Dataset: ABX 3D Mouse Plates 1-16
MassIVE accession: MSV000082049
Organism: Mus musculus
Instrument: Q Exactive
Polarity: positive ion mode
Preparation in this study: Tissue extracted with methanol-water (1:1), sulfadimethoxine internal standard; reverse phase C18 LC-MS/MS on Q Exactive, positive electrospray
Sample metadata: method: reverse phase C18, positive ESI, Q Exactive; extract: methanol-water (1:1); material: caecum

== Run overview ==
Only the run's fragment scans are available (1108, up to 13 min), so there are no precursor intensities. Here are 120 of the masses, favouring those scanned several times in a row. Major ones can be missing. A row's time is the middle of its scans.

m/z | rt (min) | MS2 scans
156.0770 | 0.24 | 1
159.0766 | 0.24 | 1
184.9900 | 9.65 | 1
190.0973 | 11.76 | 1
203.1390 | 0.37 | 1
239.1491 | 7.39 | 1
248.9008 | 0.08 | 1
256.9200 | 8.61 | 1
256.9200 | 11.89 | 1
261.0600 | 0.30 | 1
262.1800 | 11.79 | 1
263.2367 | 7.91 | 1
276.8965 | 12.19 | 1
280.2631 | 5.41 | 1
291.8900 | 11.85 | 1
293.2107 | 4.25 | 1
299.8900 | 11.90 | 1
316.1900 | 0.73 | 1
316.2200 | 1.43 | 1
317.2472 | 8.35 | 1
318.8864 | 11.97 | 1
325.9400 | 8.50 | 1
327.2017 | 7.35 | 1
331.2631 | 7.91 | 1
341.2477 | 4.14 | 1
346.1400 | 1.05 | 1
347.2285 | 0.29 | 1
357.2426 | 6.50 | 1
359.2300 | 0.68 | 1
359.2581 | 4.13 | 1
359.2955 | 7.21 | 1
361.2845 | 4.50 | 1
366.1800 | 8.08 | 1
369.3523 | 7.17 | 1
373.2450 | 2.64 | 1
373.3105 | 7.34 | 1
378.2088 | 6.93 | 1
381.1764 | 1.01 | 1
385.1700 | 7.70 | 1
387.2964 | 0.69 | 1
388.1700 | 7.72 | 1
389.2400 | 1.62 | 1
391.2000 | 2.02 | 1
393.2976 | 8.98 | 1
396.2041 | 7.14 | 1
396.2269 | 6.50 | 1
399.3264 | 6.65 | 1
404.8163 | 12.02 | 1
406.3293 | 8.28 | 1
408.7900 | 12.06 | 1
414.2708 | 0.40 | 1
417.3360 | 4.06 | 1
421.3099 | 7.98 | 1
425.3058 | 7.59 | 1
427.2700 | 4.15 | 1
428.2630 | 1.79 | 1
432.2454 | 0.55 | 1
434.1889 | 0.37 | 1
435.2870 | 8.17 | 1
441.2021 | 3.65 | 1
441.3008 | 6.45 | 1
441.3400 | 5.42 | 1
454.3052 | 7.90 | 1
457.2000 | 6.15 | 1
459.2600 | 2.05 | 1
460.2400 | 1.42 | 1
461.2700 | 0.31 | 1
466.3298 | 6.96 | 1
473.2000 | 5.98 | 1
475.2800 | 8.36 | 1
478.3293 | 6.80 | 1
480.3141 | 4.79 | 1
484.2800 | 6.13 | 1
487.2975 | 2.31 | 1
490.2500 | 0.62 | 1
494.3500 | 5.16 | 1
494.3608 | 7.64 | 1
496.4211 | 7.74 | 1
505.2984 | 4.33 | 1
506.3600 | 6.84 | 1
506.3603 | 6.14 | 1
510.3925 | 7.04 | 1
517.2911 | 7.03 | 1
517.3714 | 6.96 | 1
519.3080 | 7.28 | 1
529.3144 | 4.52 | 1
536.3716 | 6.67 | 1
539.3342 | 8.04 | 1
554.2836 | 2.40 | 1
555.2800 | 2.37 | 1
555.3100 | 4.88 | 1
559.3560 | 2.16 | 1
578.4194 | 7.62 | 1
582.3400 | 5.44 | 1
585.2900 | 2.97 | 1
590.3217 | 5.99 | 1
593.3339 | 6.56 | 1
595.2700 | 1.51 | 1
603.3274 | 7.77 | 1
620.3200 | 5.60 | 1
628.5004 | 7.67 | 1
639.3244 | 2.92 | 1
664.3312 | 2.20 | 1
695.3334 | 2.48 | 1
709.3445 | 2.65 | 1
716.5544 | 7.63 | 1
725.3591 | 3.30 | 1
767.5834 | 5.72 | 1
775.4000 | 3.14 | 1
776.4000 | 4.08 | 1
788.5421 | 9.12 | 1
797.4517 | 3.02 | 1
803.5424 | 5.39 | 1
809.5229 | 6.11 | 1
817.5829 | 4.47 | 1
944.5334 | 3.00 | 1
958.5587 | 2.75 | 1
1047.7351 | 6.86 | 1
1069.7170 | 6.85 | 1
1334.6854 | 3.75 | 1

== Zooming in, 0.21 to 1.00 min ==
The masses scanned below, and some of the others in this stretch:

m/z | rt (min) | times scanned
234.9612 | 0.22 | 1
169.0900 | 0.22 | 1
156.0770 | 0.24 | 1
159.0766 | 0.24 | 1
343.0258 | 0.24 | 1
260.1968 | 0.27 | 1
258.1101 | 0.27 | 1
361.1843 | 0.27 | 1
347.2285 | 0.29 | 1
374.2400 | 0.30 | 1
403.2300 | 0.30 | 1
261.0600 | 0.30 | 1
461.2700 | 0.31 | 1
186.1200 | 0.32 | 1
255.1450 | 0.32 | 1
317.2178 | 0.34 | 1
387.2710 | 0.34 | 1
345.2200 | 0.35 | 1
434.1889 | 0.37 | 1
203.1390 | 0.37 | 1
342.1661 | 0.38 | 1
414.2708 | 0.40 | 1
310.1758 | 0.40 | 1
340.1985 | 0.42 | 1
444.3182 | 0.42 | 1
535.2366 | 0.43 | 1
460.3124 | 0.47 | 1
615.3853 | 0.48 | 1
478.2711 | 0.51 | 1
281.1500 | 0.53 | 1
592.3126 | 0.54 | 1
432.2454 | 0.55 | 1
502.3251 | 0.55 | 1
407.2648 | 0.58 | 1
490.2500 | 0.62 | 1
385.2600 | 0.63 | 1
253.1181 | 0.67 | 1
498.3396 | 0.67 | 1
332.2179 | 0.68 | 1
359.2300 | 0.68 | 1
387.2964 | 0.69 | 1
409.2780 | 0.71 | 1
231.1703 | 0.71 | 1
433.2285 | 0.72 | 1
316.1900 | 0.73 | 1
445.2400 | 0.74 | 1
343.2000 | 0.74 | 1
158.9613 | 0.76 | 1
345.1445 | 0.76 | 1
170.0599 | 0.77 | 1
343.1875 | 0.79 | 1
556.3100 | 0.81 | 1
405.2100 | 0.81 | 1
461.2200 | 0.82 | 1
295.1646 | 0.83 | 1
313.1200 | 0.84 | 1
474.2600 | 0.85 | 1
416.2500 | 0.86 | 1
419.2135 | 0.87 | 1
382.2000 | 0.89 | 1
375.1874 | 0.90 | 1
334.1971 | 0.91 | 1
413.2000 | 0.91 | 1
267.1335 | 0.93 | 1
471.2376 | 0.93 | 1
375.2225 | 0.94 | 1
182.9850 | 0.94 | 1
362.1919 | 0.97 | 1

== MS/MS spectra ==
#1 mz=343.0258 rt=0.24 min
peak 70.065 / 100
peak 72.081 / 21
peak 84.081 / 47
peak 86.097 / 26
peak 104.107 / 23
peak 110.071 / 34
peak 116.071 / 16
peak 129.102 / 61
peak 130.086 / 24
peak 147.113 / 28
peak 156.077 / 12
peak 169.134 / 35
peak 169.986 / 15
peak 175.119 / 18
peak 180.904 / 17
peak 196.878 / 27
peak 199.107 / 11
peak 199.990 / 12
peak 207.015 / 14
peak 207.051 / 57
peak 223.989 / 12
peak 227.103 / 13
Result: By mass alone: 116.071 C5H10NO2+, 110.071 C5H8N3+, 104.107 C5H14NO+, 86.097 C5H12N+, 84.081 C5H10N+, 72.081 C4H10N+, 70.065 C4H8N+. Often a marker: 110.071 (histidine immonium), 104.107 (choline), 86.097 (leucine or isoleucine immonium); isomers are possible.

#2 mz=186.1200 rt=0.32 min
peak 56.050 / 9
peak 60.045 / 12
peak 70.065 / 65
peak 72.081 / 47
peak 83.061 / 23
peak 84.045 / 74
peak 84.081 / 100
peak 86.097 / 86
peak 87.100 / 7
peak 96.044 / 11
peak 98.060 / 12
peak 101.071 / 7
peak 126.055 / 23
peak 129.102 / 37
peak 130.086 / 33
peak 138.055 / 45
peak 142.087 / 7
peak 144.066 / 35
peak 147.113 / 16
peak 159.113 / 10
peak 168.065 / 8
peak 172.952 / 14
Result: By mass alone: 147.113 C6H15N2O2+, 86.097 C5H12N+, 72.081 C4H10N+, 60.045 C2H6NO+. Often a marker: 86.097 (leucine or isoleucine immonium); isomers are possible.

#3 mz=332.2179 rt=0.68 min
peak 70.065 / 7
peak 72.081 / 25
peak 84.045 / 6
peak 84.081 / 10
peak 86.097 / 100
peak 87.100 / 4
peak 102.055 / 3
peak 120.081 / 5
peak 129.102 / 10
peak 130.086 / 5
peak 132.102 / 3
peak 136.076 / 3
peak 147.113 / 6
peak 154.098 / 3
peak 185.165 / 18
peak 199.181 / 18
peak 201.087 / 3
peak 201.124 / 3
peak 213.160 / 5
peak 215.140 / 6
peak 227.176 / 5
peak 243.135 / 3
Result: Ion C15H30N3O5+, likely [M+H]+ of C15H29N3O5; structure open.
Possible structures for C15H29N3O5 [M+H]+ (probability): Ile-Ile-Ser, CCC(C)C(N)C(=O)NC(C(=O)NC(CO)C(=O)O)C(C)CC (0.09) | Ile-Leu-Ser, CCC(C)C(N)C(=O)NC(CC(C)C)C(=O)NC(CO)C(=O)O (0.08) | Leu-Ile-Ser, CCC(C)C(NC(=O)C(N)CC(C)C)C(=O)NC(CO)C(=O)O (0.07) | Leu-Leu-Ser, CC(C)CC(N)C(=O)NC(CC(C)C)C(=O)NC(CO)C(=O)O (0.05) | not listed (0.71)
Peak assignments: 227.176 = C12H23N2O2+ | 215.140 = C10H19N2O3+ | 213.160 = C11H21N2O2+ | 199.181 = C11H23N2O+ | 185.165 = C10H21N2O+ | 147.113 = C6H15N2O2+ | 130.086 = C6H12NO2+ | 129.102 = C6H13N2O+ | 120.081 = C8H10N+ | 86.097 = C5H12N+ | 84.081 = C5H10N+ | 84.045 = C4H6NO+ | 72.081 = C4H10N+ | 70.065 = C4H8N+

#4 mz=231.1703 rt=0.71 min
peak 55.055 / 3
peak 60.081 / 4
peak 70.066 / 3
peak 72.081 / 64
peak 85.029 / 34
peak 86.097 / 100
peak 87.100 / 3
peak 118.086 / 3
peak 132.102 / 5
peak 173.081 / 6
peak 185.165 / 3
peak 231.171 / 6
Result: Tentatively ValylIsoleucine, CCC(C)C(NC(=O)C(N)C(C)C)C(=O)O or a related isomer (C11H22N2O3, [M+H]+).
Peak assignments: 231.171 = precursor | 132.102 = C6H14NO2+ | 86.097 = C5H12N+ | 85.029 = C4H5O2+ | 72.081 = C4H10N+

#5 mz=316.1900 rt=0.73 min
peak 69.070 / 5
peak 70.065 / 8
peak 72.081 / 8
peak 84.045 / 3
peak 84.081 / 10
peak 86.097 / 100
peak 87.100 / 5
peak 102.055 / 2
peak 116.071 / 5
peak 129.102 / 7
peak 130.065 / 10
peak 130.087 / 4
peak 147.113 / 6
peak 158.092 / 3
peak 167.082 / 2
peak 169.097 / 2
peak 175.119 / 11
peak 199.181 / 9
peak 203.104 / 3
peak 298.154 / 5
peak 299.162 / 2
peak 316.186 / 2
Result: Tentative formulas, best first: C19H26NO3+, score 0.55. If C19H26NO3+: fragment formulas: 130.087 C6H12NO2+, 130.065 C9H8N+, 116.071 C5H10NO2+, 86.097 C5H12N+, 84.081 C5H10N+, 72.081 C4H10N+, 70.065 C4H8N+, 69.070 C5H9+.

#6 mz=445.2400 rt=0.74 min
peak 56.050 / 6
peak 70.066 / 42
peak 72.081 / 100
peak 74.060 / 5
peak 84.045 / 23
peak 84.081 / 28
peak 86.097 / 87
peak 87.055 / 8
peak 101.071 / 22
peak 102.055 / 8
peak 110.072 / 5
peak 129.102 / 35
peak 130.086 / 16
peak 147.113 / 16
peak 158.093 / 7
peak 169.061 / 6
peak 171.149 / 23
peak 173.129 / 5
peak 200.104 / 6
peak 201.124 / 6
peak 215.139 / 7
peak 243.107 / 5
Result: By mass alone: 169.061 C7H9N2O3+, 147.113 C6H15N2O2+, 129.102 C6H13N2O+, 102.055 C4H8NO2+, 101.071 C4H9N2O+, 87.055 C3H7N2O+, 86.097 C5H12N+, 84.081 C5H10N+, 84.045 C4H6NO+, 72.081 C4H10N+, 70.066 C4H8N+, 56.050 C3H6N+. Often a marker: 86.097 (leucine or isoleucine immonium), 84.081 (lysine or pipecolate immonium), 84.045 (glutamate or glutamine fragment); isomers are possible.

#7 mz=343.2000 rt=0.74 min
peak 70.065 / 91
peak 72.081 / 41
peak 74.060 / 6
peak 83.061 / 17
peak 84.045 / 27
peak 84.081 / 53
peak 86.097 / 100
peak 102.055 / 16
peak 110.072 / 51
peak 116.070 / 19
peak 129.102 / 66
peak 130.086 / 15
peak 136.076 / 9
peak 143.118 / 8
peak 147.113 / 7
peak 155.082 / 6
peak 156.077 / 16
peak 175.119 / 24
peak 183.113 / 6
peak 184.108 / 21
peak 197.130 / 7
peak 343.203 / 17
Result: By mass alone: 147.113 C6H15N2O2+, 136.076 C8H10NO+, 116.070 C5H10NO2+, 102.055 C4H8NO2+, 86.097 C5H12N+, 84.081 C5H10N+, 84.045 C4H6NO+, 83.061 C4H7N2+, 74.060 C3H8NO+, 72.081 C4H10N+, 70.065 C4H8N+. Often a marker: 86.097 (leucine or isoleucine immonium), 84.081 (lysine or pipecolate immonium), 84.045 (glutamate or glutamine fragment); isomers are possible.

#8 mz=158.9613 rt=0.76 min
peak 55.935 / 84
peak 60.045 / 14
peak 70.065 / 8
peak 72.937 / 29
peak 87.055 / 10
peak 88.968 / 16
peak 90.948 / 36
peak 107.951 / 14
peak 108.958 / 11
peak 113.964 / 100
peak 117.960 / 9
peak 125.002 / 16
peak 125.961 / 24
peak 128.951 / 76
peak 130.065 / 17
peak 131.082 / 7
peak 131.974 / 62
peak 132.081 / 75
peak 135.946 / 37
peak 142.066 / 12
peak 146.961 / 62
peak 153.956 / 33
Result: Likely inorganic or metal-containing ion.

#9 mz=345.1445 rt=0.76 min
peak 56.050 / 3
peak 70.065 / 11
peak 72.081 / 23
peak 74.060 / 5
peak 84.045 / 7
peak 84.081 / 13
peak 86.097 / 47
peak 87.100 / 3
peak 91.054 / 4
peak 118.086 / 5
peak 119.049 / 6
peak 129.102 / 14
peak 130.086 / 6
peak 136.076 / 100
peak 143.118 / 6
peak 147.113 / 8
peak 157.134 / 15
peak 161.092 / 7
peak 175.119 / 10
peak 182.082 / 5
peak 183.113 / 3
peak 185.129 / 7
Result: [M+H]+ of C18H20N2O5; probably Tyr-Tyr, NC(Cc1ccc(O)cc1)C(=O)NC(Cc1ccc(O)cc1)C(=O)O or a near isomer.
Peak assignments: 182.082 = C9H12NO3+ | 161.092 = C6H13N2O3+ | 147.113 = C6H15N2O2+ | 143.118 = C7H15N2O+ | 136.076 = C8H10NO+ | 130.086 = C6H12NO2+ | 129.102 = C6H13N2O+ | 119.049 = C8H7O+ | 118.086 = C5H12NO2+ | 91.054 = C7H7+ | 86.097 = C5H12N+ | 84.081 = C5H10N+ | 84.045 = C4H6NO+ | 74.060 = C3H8NO+ | 72.081 = C4H10N+ | 70.065 = C4H8N+

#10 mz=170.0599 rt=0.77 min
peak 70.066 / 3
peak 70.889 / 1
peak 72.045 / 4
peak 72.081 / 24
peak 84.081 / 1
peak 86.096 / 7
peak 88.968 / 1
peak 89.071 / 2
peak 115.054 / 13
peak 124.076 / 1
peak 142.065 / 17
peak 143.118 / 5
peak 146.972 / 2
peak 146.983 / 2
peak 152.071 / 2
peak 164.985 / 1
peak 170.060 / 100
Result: The ion is C11H8NO+.

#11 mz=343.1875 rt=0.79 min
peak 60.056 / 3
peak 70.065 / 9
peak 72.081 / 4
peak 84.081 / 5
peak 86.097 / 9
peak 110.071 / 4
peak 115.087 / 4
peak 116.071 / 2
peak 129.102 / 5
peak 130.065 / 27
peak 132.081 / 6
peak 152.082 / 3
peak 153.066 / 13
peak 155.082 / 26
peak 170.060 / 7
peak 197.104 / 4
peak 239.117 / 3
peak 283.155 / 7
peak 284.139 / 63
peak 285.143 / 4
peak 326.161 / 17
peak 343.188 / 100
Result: Tentatively NC(N)=NCCCC1NC(=O)C(Cc2c[nH]c3ccccc23)NC1=O or a related isomer (C17H22N6O2, [M+H]+). Likely class: Indoles and derivatives.
Peak assignments: 343.188 = precursor | 326.161 = C17H20N5O2+ | 284.139 = C16H18N3O2+ | 283.155 = C16H19N4O+ | 197.104 = C8H13N4O2+ | 170.060 = C11H8NO+ | 155.082 = C7H11N2O2+ | 153.066 = C7H9N2O2+ | 152.082 = C7H10N3O+ | 132.081 = C9H10N+ | 130.065 = C9H8N+ | 129.102 = C6H13N2O+ | 115.087 = C5H11N2O+ | 110.071 = C5H8N3+ | 86.097 = C5H12N+ | 84.081 = C5H10N+ | 72.081 = C4H10N+ | 70.065 = C4H8N+

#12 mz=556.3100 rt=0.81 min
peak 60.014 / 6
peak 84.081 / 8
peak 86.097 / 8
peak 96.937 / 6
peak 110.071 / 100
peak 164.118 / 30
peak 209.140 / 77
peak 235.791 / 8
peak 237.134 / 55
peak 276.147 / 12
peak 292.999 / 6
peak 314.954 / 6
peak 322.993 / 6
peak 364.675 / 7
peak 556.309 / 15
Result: By mass alone: 164.118 C9H14N3+, 110.071 C5H8N3+, 86.097 C5H12N+, 84.081 C5H10N+. Often a marker: 110.071 (histidine immonium); isomers are possible.

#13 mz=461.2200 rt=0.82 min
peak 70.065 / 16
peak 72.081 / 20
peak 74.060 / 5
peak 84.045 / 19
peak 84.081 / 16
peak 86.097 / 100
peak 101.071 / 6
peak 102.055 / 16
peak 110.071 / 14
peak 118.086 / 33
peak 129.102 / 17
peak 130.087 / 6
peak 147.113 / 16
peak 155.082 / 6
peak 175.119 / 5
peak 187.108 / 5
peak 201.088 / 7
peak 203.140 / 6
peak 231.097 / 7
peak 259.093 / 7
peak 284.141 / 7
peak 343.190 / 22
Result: By mass alone: 147.113 C6H15N2O2+, 130.087 C6H12NO2+, 118.086 C5H12NO2+, 102.055 C4H8NO2+, 101.071 C4H9N2O+, 86.097 C5H12N+, 84.081 C5H10N+, 84.045 C4H6NO+, 72.081 C4H10N+, 70.065 C4H8N+. Often a marker: 86.097 (leucine or isoleucine immonium), 84.081 (lysine or pipecolate immonium), 84.045 (glutamate or glutamine fragment); isomers are possible.

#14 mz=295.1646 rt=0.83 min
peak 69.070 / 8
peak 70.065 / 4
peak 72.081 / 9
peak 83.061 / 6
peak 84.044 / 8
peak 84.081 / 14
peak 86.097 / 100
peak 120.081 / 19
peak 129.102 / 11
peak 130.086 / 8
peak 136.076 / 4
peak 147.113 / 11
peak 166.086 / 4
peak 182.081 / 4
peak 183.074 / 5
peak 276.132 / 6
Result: Ion C15H23N2O4+, likely [M+H]+ of C15H22N2O4; structure open.
Possible structures for C15H22N2O4 [M+H]+ (probability): Ile-Tyr, CCC(C)C(N)C(=O)NC(Cc1ccc(O)cc1)C(=O)O (0.27) | H-Leu-Tyr-OH, CC(C)CC(N)C(=O)NC(Cc1ccc(O)cc1)C(=O)O (0.11) | not listed (0.62)
Peak assignments: 166.086 = C9H12NO2+ | 147.113 = C6H15N2O2+ | 136.076 = C8H10NO+ | 130.086 = C6H12NO2+ | 129.102 = C6H13N2O+ | 120.081 = C8H10N+ | 86.097 = C5H12N+ | 84.081 = C5H10N+ | 84.044 = C4H6NO+ | 83.061 = C4H7N2+ | 72.081 = C4H10N+ | 70.065 = C4H8N+ | 69.070 = C5H9+

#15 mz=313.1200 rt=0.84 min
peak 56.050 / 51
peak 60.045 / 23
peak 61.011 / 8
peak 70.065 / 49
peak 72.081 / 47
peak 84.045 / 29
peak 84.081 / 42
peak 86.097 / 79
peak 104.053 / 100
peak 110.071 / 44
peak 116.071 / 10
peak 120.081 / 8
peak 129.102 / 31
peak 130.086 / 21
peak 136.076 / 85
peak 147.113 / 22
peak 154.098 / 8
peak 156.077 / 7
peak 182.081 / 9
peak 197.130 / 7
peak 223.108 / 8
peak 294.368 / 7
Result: Ion C14H21N2O4S+, likely [M+H]+ of C14H20N2O4S; structure open.
Possible structures for C14H20N2O4S [M+H]+ (probability): Methionyl-tyrosine, CSCCC(N)C(=O)NC(Cc1ccc(O)cc1)C(=O)O (0.49) | Tyr-Met, CSCCC(NC(=O)C(N)Cc1ccc(O)cc1)C(=O)O (0.04) | not listed (0.47)
Peak assignments: 223.108 = C11H15N2O3+ | 197.130 = C10H17N2O2+ | 182.081 = C9H12NO3+ | 147.113 = C6H15N2O2+ | 136.076 = C8H10NO+ | 130.086 = C6H12NO2+ | 129.102 = C6H13N2O+ | 120.081 = C8H10N+ | 116.071 = C5H10NO2+ | 104.053 = C4H10NS+ | 86.097 = C5H12N+ | 84.081 = C5H10N+ | 84.045 = C4H6NO+ | 72.081 = C4H10N+ | 70.065 = C4H8N+ | 61.011 = C2H5S+ | 60.045 = C2H6NO+ | 56.050 = C3H6N+

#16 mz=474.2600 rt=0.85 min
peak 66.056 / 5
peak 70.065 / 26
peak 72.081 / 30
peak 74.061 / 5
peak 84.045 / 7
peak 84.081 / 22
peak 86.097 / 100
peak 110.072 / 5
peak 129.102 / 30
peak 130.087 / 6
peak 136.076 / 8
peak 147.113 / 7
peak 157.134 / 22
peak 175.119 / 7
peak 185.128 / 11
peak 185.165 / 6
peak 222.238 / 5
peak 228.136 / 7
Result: By mass alone: 157.134 C8H17N2O+, 147.113 C6H15N2O2+, 136.076 C8H10NO+, 130.087 C6H12NO2+, 86.097 C5H12N+, 84.081 C5H10N+, 84.045 C4H6NO+, 74.061 C3H8NO+, 72.081 C4H10N+, 70.065 C4H8N+. Often a marker: 86.097 (leucine or isoleucine immonium), 84.081 (lysine or pipecolate immonium), 70.065 (proline immonium); isomers are possible. Tentative formulas, best first: C25H36N3O6+, score 0.30.

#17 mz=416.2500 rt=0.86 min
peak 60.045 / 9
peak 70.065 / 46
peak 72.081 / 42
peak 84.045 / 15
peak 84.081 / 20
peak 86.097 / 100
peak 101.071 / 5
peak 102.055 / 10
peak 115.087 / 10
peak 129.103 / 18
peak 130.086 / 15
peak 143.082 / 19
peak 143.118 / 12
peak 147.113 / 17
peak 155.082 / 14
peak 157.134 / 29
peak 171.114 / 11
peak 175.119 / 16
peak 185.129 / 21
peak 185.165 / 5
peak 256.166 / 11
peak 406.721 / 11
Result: Tentative composition C18H34N5O6+.
Peak assignments: 256.166 = C12H22N3O3+ | 185.165 = C10H21N2O+ | 185.129 = C9H17N2O2+ | 175.119 = C6H15N4O2+ | 171.114 = C8H15N2O2+ | 157.134 = C8H17N2O+ | 155.082 = C7H11N2O2+ | 147.113 = C6H15N2O2+ | 143.118 = C7H15N2O+ | 143.082 = C6H11N2O2+ | 130.086 = C6H12NO2+ | 129.103 = C6H13N2O+ | 115.087 = C5H11N2O+ | 102.055 = C4H8NO2+ | 101.071 = C4H9N2O+ | 86.097 = C5H12N+ | 84.081 = C5H10N+ | 84.045 = C4H6NO+ | 72.081 = C4H10N+ | 70.065 = C4H8N+ | 60.045 = C2H6NO+

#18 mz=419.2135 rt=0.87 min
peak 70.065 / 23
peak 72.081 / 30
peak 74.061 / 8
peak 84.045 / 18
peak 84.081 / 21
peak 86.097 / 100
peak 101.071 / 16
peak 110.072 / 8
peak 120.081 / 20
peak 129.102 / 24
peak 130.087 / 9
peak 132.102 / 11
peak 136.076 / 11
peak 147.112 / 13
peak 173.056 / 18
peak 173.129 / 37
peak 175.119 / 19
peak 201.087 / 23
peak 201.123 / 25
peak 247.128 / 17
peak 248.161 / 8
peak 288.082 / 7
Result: Ion C17H31N4O8+, likely [M+H]+ of C17H30N4O8; structure open.
Peak assignments: 288.082 = C10H14N3O7+ | 248.161 = C10H22N3O4+ | 247.128 = C10H19N2O5+ | 201.123 = C9H17N2O3+ | 201.087 = C8H13N2O4+ | 175.119 = C6H15N4O2+ | 173.129 = C8H17N2O2+ | 173.056 = C6H9N2O4+ | 147.112 = C6H15N2O2+ | 136.076 = C8H10NO+ | 132.102 = C6H14NO2+ | 130.087 = C6H12NO2+ | 129.102 = C6H13N2O+ | 120.081 = C8H10N+ | 110.072 = C5H8N3+ | 101.071 = C4H9N2O+ | 86.097 = C5H12N+ | 84.081 = C5H10N+ | 84.045 = C4H6NO+ | 74.061 = C3H8NO+ | 72.081 = C4H10N+ | 70.065 = C4H8N+

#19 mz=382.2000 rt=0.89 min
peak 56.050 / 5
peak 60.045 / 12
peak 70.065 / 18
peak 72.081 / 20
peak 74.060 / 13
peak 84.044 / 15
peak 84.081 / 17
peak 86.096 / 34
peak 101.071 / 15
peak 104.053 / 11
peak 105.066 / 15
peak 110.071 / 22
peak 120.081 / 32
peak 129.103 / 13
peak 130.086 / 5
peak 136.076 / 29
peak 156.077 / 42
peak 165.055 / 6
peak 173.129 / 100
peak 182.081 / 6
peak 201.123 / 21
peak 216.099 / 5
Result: By mass alone: 129.103 C6H13N2O+, 120.081 C8H10N+, 110.071 C5H8N3+, 105.066 C3H9N2O2+, 101.071 C4H9N2O+, 86.096 C5H12N+, 84.081 C5H10N+, 84.044 C4H6NO+, 74.060 C3H8NO+, 72.081 C4H10N+, 70.065 C4H8N+, 60.045 C2H6NO+, 56.050 C3H6N+. Often a marker: 120.081 (phenylalanine immonium), 110.071 (histidine immonium), 86.096 (leucine or isoleucine immonium); isomers are possible.

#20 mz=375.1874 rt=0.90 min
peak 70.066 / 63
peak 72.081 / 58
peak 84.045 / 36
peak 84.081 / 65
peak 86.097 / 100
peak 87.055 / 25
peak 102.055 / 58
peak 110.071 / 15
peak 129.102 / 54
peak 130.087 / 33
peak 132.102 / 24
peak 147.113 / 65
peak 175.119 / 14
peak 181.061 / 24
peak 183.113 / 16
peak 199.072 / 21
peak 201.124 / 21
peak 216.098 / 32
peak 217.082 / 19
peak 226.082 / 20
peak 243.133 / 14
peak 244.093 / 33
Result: Ion C15H27N4O7+, likely [M+H]+ of C15H26N4O7; structure open. This scan alone may not settle the call.
Possible structures for C15H26N4O7 [M+H]+ (probability): Asn-Glu-Ile, CCC(C)C(NC(=O)C(CCC(=O)O)NC(=O)C(N)CC(N)=O)C(=O)O (0.07) | Asn-Glu-Leu, CC(C)CC(NC(=O)C(CCC(=O)O)NC(=O)C(N)CC(N)=O)C(=O)O (0.05) | not listed (0.88)
Peak assignments: 244.093 = C9H14N3O5+ | 243.133 = C11H19N2O4+ | 226.082 = C9H12N3O4+ | 217.082 = C8H13N2O5+ | 216.098 = C8H14N3O4+ | 201.124 = C9H17N2O3+ | 199.072 = C8H11N2O4+ | 183.113 = C9H15N2O2+ | 181.061 = C8H9N2O3+ | 175.119 = C6H15N4O2+ | 147.113 = C6H15N2O2+ | 132.102 = C6H14NO2+ | 130.087 = C6H12NO2+ | 129.102 = C6H13N2O+ | 110.071 = C5H8N3+ | 102.055 = C4H8NO2+ | 87.055 = C3H7N2O+ | 86.097 = C5H12N+ | 84.081 = C5H10N+ | 84.045 = C4H6NO+ | 72.081 = C4H10N+ | 70.066 = C4H8N+

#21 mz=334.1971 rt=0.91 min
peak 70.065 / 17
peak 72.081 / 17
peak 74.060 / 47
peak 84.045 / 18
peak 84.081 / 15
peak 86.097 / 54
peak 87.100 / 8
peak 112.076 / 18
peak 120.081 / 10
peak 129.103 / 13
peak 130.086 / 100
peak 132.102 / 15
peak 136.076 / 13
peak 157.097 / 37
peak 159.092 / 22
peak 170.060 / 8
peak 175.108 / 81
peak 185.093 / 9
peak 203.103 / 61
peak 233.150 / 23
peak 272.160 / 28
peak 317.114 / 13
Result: Tentatively Thr-Thr-Leu, CC(C)CC(NC(=O)C(NC(=O)C(N)C(C)O)C(C)O)C(=O)O or a related isomer (C14H27N3O6, [M+H]+). Likely class: Polypeptides.
Possible structures for C14H27N3O6 [M+H]+ (probability): Thr-Thr-Leu, CC(C)CC(NC(=O)C(NC(=O)C(N)C(C)O)C(C)O)C(=O)O (0.15) | Thr-Thr-Ile, CCC(C)C(NC(=O)C(NC(=O)C(N)C(C)O)C(C)O)C(=O)O (0.11) | not listed (0.74)
Peak assignments: 272.160 = C12H22N3O4+ | 233.150 = C10H21N2O4+ | 203.103 = C8H15N2O4+ | 185.093 = C8H13N2O3+ | 175.108 = C7H15N2O3+ | 170.060 = C11H8NO+ | 159.092 = C10H11N2+ | 157.097 = C7H13N2O2+ | 136.076 = C8H10NO+ | 132.102 = C6H14NO2+ | 130.086 = C6H12NO2+ | 129.103 = C6H13N2O+ | 120.081 = C8H10N+ | 112.076 = C6H10NO+ | 86.097 = C5H12N+ | 84.081 = C5H10N+ | 84.045 = C4H6NO+ | 74.060 = C3H8NO+ | 72.081 = C4H10N+ | 70.065 = C4H8N+

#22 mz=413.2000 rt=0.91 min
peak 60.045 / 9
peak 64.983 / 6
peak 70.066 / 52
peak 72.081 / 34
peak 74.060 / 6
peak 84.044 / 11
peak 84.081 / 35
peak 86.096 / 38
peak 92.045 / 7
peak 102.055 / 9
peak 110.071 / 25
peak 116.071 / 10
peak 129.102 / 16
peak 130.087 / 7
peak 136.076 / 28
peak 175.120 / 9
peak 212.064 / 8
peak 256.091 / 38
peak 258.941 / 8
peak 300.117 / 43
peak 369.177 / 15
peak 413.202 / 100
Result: Ion C16H30N4NaO7+, likely [M+Na]+ of C16H30N4O7; structure open.
Peak assignments: 413.202 = precursor | 300.117 = C10H19N3NaO6+ | 256.091 = C8H15N3NaO5+ | 212.064 = C6H11N3NaO4+ | 175.120 = C6H15N4O2+ | 136.076 = C8H10NO+ | 130.087 = C6H12NO2+ | 129.102 = C6H13N2O+ | 116.071 = C5H10NO2+ | 110.071 = C5H8N3+ | 102.055 = C4H8NO2+ | 86.096 = C5H12N+ | 84.081 = C5H10N+ | 84.044 = C4H6NO+ | 74.060 = C3H8NO+ | 72.081 = C4H10N+ | 70.066 = C4H8N+ | 60.045 = C2H6NO+

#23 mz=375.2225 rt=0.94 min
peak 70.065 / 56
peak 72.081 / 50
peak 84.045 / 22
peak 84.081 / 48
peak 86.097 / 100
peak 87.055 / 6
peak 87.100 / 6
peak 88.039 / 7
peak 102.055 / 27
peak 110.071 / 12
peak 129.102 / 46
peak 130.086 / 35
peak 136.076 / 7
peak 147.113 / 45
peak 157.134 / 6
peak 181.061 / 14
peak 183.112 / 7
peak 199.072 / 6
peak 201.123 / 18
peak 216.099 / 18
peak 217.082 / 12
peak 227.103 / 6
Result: Ion C16H31N4O6+, likely [M+H]+ of C16H30N4O6; structure open. This scan alone may not settle the call.
Peak assignments: 227.103 = C10H15N2O4+ | 217.082 = C8H13N2O5+ | 216.099 = C8H14N3O4+ | 201.123 = C9H17N2O3+ | 199.072 = C8H11N2O4+ | 183.112 = C9H15N2O2+ | 181.061 = C8H9N2O3+ | 157.134 = C8H17N2O+ | 147.113 = C6H15N2O2+ | 136.076 = C8H10NO+ | 130.086 = C6H12NO2+ | 129.102 = C6H13N2O+ | 110.071 = C5H8N3+ | 102.055 = C4H8NO2+ | 88.039 = C3H6NO2+ | 87.055 = C3H7N2O+ | 86.097 = C5H12N+ | 84.081 = C5H10N+ | 84.045 = C4H6NO+ | 72.081 = C4H10N+ | 70.065 = C4H8N+

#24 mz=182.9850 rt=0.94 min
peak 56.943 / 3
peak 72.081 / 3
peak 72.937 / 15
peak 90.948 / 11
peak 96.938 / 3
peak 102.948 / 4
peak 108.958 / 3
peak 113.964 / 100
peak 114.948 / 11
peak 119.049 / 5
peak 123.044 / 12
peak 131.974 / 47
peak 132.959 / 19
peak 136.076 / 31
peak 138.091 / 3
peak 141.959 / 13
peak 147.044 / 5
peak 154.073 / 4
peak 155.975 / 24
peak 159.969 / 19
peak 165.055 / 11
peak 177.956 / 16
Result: Reads as iron adduct ion (FeC5H7N2O2+).

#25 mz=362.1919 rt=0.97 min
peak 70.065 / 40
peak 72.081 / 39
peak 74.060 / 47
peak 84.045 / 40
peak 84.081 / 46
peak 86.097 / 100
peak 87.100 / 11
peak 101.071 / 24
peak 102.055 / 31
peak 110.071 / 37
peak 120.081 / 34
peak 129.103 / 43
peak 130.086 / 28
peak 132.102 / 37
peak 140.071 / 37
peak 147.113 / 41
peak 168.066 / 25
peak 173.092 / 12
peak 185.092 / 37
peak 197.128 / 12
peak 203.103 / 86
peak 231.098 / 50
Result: Ion C15H28N3O7+, likely [M+H]+ of C15H27N3O7; structure open.
Possible structures for C15H27N3O7 [M+H]+ (probability): Thr-Glu-Leu, CC(C)CC(NC(=O)C(CCC(=O)O)NC(=O)C(N)C(C)O)C(=O)O (0.25) | Thr-Glu-Ile, CCC(C)C(NC(=O)C(CCC(=O)O)NC(=O)C(N)C(C)O)C(=O)O (0.09) | not listed (0.66)
Peak assignments: 231.098 = C9H15N2O5+ | 203.103 = C8H15N2O4+ | 197.128 = C10H17N2O2+ | 185.092 = C8H13N2O3+ | 173.092 = C7H13N2O3+ | 168.066 = C8H10NO3+ | 147.113 = C6H15N2O2+ | 140.071 = C7H10NO2+ | 132.102 = C6H14NO2+ | 130.086 = C6H12NO2+ | 129.103 = C6H13N2O+ | 120.081 = C8H10N+ | 110.071 = C5H8N3+ | 102.055 = C4H8NO2+ | 101.071 = C4H9N2O+ | 86.097 = C5H12N+ | 84.081 = C5H10N+ | 84.045 = C4H6NO+ | 74.060 = C3H8NO+ | 72.081 = C4H10N+ | 70.065 = C4H8N+

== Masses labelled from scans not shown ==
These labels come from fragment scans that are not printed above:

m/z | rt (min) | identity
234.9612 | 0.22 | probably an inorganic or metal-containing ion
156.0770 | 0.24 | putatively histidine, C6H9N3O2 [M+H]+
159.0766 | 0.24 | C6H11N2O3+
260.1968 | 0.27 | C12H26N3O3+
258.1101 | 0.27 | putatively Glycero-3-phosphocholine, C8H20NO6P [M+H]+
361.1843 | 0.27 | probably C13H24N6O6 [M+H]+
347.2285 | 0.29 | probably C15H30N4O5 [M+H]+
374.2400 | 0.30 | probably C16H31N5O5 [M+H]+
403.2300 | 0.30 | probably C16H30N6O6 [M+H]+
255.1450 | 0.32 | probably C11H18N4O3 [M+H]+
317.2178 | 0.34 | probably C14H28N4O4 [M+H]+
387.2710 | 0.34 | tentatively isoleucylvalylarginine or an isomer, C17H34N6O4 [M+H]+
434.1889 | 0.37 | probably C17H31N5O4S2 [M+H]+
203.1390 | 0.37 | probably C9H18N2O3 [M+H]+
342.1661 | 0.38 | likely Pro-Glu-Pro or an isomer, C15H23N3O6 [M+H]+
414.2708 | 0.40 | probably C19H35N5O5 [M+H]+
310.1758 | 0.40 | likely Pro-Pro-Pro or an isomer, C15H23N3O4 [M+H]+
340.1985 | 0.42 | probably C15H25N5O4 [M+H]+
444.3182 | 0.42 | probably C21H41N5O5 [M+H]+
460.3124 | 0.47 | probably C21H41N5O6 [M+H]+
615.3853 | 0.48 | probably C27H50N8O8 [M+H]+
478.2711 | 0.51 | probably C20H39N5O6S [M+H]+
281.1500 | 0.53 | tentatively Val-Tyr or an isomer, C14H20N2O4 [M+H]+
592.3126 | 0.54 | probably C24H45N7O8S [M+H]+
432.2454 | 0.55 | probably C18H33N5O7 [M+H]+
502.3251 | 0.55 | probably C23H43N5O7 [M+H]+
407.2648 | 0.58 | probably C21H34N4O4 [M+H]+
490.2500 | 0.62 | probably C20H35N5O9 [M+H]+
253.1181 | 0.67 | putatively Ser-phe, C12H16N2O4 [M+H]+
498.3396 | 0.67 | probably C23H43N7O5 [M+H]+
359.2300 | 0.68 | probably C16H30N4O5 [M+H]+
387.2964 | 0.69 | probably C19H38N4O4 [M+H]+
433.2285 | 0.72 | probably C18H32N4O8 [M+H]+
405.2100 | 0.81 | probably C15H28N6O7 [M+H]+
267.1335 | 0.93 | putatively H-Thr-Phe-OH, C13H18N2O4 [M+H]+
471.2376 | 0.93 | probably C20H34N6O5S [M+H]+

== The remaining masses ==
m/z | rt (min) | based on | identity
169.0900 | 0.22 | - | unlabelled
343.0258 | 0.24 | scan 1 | unlabelled
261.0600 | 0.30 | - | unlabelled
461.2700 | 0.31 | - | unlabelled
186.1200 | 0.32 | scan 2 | unlabelled
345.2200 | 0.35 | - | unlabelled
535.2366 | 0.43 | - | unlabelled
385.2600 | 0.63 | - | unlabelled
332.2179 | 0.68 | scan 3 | probably C15H29N3O5 [M+H]+
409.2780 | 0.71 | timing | probably [M+Na]+ of the molecule that gives 387.2964 (C19H38N4O4)
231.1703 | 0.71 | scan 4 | tentatively ValylIsoleucine or an isomer, C11H22N2O3 [M+H]+
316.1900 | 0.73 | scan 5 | unlabelled
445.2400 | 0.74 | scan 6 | unlabelled
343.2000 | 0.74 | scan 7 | unlabelled
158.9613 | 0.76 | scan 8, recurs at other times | probably an inorganic or metal-containing ion (perhaps background, or a peak's tail)
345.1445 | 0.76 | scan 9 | likely Tyr-Tyr or an isomer, C18H20N2O5 [M+H]+
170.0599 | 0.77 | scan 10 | probably C11H8NO+
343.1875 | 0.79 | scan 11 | tentatively NC(N)=NCCCC1NC(=O)C(Cc2c[nH]c3ccccc23)NC1=O or an isomer, C17H22N6O2 [M+H]+
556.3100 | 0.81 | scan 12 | unlabelled
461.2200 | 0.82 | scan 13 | unlabelled
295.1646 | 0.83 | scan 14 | probably C15H22N2O4 [M+H]+
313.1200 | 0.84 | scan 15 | probably C14H20N2O4S [M+H]+
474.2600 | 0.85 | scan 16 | unlabelled
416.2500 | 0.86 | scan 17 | tentatively C18H34N5O6+
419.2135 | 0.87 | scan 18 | probably C17H30N4O8 [M+H]+
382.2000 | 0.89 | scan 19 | unlabelled
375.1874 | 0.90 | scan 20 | probably C15H26N4O7 [M+H]+
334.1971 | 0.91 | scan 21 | tentatively Thr-Thr-Leu or an isomer, C14H27N3O6 [M+H]+
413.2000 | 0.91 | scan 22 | probably C16H30N4O7 [M+Na]+
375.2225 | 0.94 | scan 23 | probably C16H30N4O6 [M+H]+
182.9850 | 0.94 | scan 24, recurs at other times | probably an iron adduct ion (perhaps background, or a peak's tail)
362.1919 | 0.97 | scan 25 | probably C15H27N3O7 [M+H]+

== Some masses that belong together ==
- At 0.69 min, 2 masses probably come from one molecule, C19H38N4O4: 387.2964 [M+H]+ and 409.2780 [M+Na]+.